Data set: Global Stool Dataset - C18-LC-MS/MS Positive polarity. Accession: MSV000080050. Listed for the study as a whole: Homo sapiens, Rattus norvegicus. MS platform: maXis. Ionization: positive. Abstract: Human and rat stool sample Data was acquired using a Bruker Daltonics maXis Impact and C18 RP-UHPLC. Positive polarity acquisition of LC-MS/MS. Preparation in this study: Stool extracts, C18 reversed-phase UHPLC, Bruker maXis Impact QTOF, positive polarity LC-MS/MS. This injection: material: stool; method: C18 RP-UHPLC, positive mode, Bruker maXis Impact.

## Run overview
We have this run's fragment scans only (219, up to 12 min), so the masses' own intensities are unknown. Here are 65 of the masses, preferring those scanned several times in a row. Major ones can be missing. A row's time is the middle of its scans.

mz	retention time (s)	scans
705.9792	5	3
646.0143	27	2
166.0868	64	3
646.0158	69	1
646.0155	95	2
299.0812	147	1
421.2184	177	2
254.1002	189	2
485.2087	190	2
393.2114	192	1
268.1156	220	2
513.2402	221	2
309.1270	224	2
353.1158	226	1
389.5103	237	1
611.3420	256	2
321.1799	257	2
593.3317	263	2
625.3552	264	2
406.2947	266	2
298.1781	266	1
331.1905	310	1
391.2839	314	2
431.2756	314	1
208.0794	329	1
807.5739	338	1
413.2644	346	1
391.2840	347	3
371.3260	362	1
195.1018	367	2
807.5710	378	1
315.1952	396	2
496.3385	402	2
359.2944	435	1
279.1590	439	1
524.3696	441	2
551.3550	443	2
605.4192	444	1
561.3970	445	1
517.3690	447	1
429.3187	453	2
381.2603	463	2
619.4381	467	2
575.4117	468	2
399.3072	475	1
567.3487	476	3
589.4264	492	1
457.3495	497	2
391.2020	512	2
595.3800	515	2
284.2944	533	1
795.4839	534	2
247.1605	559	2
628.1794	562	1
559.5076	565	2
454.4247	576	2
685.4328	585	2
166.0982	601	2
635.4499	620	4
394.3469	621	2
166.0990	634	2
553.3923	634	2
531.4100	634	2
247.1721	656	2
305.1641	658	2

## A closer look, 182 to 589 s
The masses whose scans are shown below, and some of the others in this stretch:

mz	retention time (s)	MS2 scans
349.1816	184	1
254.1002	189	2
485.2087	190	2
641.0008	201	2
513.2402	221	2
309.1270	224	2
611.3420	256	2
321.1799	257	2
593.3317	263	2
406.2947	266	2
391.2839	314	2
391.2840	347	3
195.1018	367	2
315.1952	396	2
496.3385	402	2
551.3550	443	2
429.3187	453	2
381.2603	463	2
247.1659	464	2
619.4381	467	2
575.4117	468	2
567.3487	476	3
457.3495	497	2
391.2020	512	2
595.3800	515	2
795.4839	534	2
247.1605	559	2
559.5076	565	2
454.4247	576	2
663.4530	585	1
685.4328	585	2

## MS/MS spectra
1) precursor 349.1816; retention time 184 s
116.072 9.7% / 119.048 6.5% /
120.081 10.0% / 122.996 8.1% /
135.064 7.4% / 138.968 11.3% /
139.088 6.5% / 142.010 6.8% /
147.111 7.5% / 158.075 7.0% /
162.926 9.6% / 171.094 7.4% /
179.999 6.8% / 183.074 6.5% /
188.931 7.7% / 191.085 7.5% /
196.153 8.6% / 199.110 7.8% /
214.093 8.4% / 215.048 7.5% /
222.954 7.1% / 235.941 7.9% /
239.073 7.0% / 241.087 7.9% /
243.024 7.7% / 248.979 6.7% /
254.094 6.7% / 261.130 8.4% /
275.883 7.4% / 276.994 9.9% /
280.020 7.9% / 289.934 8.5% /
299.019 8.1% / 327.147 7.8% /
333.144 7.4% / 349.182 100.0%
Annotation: Likely calcium adduct ion: CaC14H33N2O3S+.

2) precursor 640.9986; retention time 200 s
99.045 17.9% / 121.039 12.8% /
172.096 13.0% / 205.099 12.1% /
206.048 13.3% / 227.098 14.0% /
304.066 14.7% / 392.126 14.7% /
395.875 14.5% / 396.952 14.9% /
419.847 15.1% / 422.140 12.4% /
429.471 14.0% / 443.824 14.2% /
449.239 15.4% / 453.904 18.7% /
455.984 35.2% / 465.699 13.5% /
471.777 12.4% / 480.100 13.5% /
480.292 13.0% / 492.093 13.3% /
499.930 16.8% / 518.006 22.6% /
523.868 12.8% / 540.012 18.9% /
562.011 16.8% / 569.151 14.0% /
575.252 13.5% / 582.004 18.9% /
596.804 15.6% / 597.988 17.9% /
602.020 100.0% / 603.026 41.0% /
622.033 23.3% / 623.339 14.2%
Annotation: Precursor loses HNCO to 597.988. Fragments with one fitting formula: 99.045 C5H7O2+.

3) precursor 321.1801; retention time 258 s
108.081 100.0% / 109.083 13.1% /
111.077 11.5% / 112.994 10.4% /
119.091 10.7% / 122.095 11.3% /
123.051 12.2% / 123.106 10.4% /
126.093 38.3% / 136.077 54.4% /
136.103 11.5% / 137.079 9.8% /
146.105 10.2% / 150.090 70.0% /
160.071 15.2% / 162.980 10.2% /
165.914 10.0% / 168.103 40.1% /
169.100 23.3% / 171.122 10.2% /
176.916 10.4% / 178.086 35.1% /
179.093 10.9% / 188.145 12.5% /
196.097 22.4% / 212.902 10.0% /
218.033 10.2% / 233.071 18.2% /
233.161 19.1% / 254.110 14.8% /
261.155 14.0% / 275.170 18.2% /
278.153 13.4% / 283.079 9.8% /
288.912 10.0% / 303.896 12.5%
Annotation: Likely formula C17H24N2O4 ([M+H]+, ion C17H25N2O4+).
Assigned peaks: 196.097 C10H14NO3+ | 178.086 C10H12NO2+ | 169.100 C13H13+ | 168.103 C9H14NO2+ | 150.090 C9H12NO+ | 136.077 C8H10NO+ | 122.095 C8H12N+ | 108.081 C7H10N+

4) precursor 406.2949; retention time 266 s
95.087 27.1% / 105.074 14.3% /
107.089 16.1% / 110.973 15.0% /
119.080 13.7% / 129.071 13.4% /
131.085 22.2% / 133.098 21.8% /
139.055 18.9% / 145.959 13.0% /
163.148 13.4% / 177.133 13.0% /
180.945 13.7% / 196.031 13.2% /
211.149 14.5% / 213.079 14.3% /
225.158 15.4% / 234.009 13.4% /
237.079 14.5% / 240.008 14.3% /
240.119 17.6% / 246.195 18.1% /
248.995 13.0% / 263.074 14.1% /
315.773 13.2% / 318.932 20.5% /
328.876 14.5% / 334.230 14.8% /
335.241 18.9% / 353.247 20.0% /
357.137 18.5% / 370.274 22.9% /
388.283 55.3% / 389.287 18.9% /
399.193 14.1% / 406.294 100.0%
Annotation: Ion formula C24H40NO4+; adduct and structure open. Much of the strong signal is not assigned to this ion.

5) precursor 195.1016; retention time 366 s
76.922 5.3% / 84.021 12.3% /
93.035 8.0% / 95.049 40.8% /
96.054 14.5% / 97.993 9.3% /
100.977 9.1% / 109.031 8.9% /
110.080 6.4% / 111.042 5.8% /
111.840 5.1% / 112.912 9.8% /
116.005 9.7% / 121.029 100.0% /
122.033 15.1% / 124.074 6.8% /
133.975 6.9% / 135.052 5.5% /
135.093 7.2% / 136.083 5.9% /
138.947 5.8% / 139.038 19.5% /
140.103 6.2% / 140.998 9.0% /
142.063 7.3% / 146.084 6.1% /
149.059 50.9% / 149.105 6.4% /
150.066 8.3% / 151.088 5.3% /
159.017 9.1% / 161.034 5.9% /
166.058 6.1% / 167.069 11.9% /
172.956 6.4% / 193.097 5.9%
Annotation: Likely formula C11H14O3 ([M+H]+, ion C11H15O3+).
Assigned peaks: 167.069 C9H11O3+ loss of C2H4 | 149.059 C9H9O2+ loss of C2H6O | 139.038 C7H7O3+ loss of C4H8 | 121.029 C7H5O2+ loss of C4H10O | 95.049 C6H7O+
Structure candidates for C11H14O3 [M+H]+, most likely first: Butyl paraben, CCCCOC(=O)c1ccc(O)cc1 0.11 | Isobutyl 4-hydroxybenzoate, CC(C)COC(=O)c1ccc(O)cc1 0.10 | Ethyl 4-ethoxybenzoate, CCOC(=O)c1ccc(OCC)cc1 0.08 | other 0.71

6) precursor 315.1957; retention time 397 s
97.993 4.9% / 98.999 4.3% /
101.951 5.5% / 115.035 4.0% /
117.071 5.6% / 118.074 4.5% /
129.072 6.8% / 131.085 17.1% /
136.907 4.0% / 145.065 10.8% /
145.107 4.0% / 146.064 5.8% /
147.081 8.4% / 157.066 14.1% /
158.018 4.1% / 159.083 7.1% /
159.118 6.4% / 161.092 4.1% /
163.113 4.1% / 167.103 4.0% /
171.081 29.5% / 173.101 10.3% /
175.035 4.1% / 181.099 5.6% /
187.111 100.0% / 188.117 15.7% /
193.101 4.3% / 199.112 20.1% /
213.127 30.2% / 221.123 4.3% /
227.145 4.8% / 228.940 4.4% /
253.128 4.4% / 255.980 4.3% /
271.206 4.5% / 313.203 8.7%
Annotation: Tentatively CC(C)c1ccc2c(c1)C(=O)CC1C(C)(C(=O)O)CCCC21C (C20H26O3, [M+H]+). Likely class: Prenol lipids.
Assigned peaks: 271.206 C19H27O+ loss of CO2 | 213.127 C15H17O+ | 199.112 C14H15O+ | 187.111 C13H15O+ | 171.081 C12H11O+ | 163.113 C11H15O+ | 147.081 C10H11O+ | 145.065 C10H9O+ | 131.085 C10H11+
Structure candidates for C20H26O3 [M+H]+, most likely first: CC(C)c1ccc2c(c1)C(=O)CC1C(C)(C(=O)O)CCCC21C 0.62 | CC(C)c1ccc2c(c1)C(=O)CC1C(C)(C)CCCC21C(=O)O 0.06 | CC(C)c1ccc2c(c1)C(=O)CC1C(C)(OC=O)CCCC21C 0.05 | CC(C)c1ccc2c(c1)CC(=O)C1C(C)(C(=O)O)CCCC21C 0.04 | CC(C)c1ccc2c(c1)C(=O)CC1(C)C(C(=O)O)CCCC21C 0.04 | other 0.19

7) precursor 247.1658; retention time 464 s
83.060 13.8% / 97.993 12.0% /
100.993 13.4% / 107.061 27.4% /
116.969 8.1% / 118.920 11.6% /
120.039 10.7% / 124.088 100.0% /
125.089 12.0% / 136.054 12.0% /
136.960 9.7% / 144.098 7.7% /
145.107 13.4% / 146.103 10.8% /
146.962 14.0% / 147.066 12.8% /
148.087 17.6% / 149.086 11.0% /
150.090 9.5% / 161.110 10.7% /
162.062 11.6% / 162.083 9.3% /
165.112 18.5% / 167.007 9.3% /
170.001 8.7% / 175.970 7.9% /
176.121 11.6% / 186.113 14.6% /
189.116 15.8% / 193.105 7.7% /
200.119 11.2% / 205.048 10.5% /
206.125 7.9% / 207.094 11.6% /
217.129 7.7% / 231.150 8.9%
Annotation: Best ion formula, uncertain: C12H19N6+. A better scan would help confirm this.

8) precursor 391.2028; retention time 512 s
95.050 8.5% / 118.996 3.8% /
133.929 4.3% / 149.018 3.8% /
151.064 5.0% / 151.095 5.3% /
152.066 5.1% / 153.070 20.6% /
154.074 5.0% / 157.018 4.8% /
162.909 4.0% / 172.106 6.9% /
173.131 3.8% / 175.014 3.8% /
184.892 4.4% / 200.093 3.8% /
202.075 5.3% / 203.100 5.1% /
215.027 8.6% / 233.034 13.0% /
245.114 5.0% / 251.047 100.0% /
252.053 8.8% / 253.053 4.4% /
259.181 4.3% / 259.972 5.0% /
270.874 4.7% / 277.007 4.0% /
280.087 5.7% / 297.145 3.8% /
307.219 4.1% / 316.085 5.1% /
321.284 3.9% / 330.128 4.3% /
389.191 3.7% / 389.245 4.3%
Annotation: Likely Isodecyl diphenyl phosphate, CC(C)CCCCCCCOP(=O)(Oc1ccccc1)Oc1ccccc1 or a close isomer (C22H31O4P, [M+H]+). Likely class: Organic phosphoric acids and derivatives.
Assigned peaks: 251.047 C12H12O4P+ | 233.034 C12H10O3P+ | 153.070 C12H9+
Structure candidates for C22H31O4P [M+H]+, most likely first: Isodecyl diphenyl phosphate, CC(C)CCCCCCCOP(=O)(Oc1ccccc1)Oc1ccccc1 0.47 | 3,7-dimethyloctyl diphenyl phosphate, CC(C)CCCC(C)CCOP(=O)(Oc1ccccc1)Oc1ccccc1 0.07 | decyl diphenyl phosphate, CCCCCCCCCCOP(=O)(Oc1ccccc1)Oc1ccccc1 0.06 | diphenyl 2-propylheptyl phosphate, CCCCCC(CCC)COP(=O)(Oc1ccccc1)Oc1ccccc1 0.04 | 2,3-diethylhexyl diphenyl phosphate, CCCC(CC)C(CC)COP(=O)(Oc1ccccc1)Oc1ccccc1 0.03 | other 0.33

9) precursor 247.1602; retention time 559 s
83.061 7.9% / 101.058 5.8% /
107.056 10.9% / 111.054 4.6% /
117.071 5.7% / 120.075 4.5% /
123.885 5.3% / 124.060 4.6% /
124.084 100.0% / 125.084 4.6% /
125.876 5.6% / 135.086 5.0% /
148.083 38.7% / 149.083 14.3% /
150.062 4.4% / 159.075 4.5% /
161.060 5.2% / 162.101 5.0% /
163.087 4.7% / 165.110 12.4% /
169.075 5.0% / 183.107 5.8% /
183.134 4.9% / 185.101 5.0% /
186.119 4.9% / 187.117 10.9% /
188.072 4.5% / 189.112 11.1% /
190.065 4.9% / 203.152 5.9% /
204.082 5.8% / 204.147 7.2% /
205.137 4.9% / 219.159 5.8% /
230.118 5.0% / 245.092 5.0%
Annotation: The ion at 124.084 would be the monomer if this is a proton-bound dimer. Fragments with one fitting formula: 83.061 C4H7N2+.

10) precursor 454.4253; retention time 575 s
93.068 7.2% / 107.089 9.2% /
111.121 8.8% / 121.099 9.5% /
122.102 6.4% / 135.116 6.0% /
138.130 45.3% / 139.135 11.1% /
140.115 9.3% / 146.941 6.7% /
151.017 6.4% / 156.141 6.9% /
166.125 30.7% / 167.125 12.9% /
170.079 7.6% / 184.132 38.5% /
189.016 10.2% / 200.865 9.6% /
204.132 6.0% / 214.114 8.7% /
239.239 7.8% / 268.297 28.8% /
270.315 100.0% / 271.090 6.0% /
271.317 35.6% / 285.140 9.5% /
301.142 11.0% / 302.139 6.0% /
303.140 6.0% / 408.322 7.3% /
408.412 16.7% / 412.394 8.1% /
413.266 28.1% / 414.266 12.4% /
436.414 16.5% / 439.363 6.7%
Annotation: Likely 10-(octadecylamino)-10-oxodecanoic acid, CCCCCCCCCCCCCCCCCCNC(=O)CCCCCCCCC(=O)O or a close isomer (C28H55NO3, [M+H]+). Much of the strong signal is not assigned to this ion.

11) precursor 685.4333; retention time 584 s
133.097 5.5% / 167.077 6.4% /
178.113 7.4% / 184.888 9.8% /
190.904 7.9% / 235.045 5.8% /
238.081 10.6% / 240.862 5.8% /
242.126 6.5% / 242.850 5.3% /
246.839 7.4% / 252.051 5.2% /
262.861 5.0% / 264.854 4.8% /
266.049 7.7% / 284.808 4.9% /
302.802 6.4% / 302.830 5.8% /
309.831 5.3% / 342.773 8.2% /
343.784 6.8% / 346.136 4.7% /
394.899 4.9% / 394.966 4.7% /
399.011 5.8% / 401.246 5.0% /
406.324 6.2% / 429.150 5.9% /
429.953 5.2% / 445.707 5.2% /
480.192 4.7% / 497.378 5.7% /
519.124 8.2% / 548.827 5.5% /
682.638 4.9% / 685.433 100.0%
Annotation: Ion formula C42H63NaO4P+; adduct and structure open. This ion alone may not settle the call.

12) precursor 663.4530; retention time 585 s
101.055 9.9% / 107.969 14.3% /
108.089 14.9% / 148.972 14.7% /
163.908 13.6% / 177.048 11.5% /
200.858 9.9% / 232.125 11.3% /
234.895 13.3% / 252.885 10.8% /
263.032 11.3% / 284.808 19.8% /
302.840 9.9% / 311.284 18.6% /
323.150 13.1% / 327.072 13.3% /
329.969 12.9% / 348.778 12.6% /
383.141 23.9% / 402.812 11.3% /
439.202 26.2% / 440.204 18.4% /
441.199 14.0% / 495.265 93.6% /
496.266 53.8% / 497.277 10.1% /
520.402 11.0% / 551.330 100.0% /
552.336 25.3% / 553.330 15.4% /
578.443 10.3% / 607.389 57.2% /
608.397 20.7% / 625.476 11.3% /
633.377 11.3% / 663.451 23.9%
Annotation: Tentatively Tris(2,4-di-tert-butylphenyl)phosphate, CC(C)(C)c1ccc(OP(=O)(Oc2ccc(C(C)(C)C)cc2C(C)(C)C)Oc2ccc(C(C)(C)C)cc2C(C)(C)C)c(C(C)(C)C)c1 (C42H63O4P, [M+H]+). Likely class: Organic phosphoric acids and derivatives.
Assigned peaks: 663.451 C42H64O4P+ precursor | 607.389 C38H56O4P+ loss of C4H8 | 551.330 C34H48O4P+ | 497.277 C30H42O4P+ | 495.265 C30H40O4P+ | 439.202 C26H32O4P+ | 383.141 C22H24O4P+
Structure candidates for C42H63O4P [M+H]+, most likely first: Tris(2,4-di-tert-butylphenyl)phosphate, CC(C)(C)c1ccc(OP(=O)(Oc2ccc(C(C)(C)C)cc2C(C)(C)C)Oc2ccc(C(C)(C)C)cc2C(C)(C)C)c(C(C)(C)C)c1 0.53 | tris(2,6-ditert-butylphenyl) phosphate, CC(C)(C)c1cccc(C(C)(C)C)c1OP(=O)(Oc1c(C(C)(C)C)cccc1C(C)(C)C)Oc1c(C(C)(C)C)cccc1C(C)(C)C 0.06 | tris(2,5-ditert-butylphenyl) phosphate, CC(C)(C)c1ccc(C(C)(C)C)c(OP(=O)(Oc2cc(C(C)(C)C)ccc2C(C)(C)C)Oc2cc(C(C)(C)C)ccc2C(C)(C)C)c1 0.03 | other 0.38

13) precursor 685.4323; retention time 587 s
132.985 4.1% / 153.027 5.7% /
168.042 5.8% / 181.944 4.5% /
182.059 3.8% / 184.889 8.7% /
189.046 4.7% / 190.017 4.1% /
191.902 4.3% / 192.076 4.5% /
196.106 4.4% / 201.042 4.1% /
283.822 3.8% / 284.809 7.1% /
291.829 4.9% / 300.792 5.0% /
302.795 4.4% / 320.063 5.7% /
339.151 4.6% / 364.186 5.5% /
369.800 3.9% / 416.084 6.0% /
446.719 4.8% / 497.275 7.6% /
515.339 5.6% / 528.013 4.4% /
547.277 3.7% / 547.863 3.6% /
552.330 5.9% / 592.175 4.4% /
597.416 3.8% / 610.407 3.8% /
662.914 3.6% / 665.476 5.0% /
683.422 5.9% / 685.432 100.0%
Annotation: Comes out with scan 12, and together they fit one molecule, C42H63O4P, as [M+H]+ there and [M+Na]+ here. So this ion is probably C42H63NaO4P+.

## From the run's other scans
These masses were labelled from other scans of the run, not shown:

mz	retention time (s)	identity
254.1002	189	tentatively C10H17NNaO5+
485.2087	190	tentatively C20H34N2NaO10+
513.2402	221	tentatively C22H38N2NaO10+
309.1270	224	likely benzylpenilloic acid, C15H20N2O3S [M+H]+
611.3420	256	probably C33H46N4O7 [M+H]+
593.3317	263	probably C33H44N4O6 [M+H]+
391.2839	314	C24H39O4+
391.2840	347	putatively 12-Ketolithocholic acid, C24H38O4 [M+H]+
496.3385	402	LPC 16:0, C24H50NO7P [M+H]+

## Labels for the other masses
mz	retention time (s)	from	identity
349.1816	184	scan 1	probably a calcium adduct ion
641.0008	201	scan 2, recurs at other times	not assigned (perhaps background, or a peak's tail)
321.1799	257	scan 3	probably C17H24N2O4 [M+H]+
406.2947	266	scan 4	probably C24H40NO4+ (the spectrum may be mixed)
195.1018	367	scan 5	probably C11H14O3 [M+H]+
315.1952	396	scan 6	tentatively CC(C)c1ccc2c(c1)C(=O)CC1C(C)(C(=O)O)CCCC21C, C20H26O3 [M+H]+
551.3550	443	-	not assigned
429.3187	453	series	likely an ethoxylated polymer, in a series with steps of C2H4O
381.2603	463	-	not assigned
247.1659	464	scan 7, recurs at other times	tentatively C12H19N6+ (perhaps background, or a peak's tail)
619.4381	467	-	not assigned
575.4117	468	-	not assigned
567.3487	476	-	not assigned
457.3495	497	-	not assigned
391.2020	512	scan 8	likely Isodecyl diphenyl phosphate or an isomer, C22H31O4P [M+H]+, usually a lab contaminant
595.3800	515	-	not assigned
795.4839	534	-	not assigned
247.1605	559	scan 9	not assigned
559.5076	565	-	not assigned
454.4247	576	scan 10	likely 10-(octadecylamino)-10-oxodecanoic acid or an isomer, C28H55NO3 [M+H]+ (the spectrum may be mixed), usually a lab contaminant
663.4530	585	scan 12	tentatively Tris(2,4-di-tert-butylphenyl)phosphate, C42H63O4P [M+H]+, usually a lab contaminant
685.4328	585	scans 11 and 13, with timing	probably [M+Na]+ of the molecule that gives 663.4530 (tentatively Tris(2,4-di-tert-butylphenyl)phosphate), usually a lab contaminant

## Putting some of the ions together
- At 585 s, 2 masses probably come from one molecule, tentatively Tris(2,4-di-tert-butylphenyl)phosphate (C42H63O4P), usually a lab contaminant: 663.4530 [M+H]+ and 685.4328 [M+Na]+.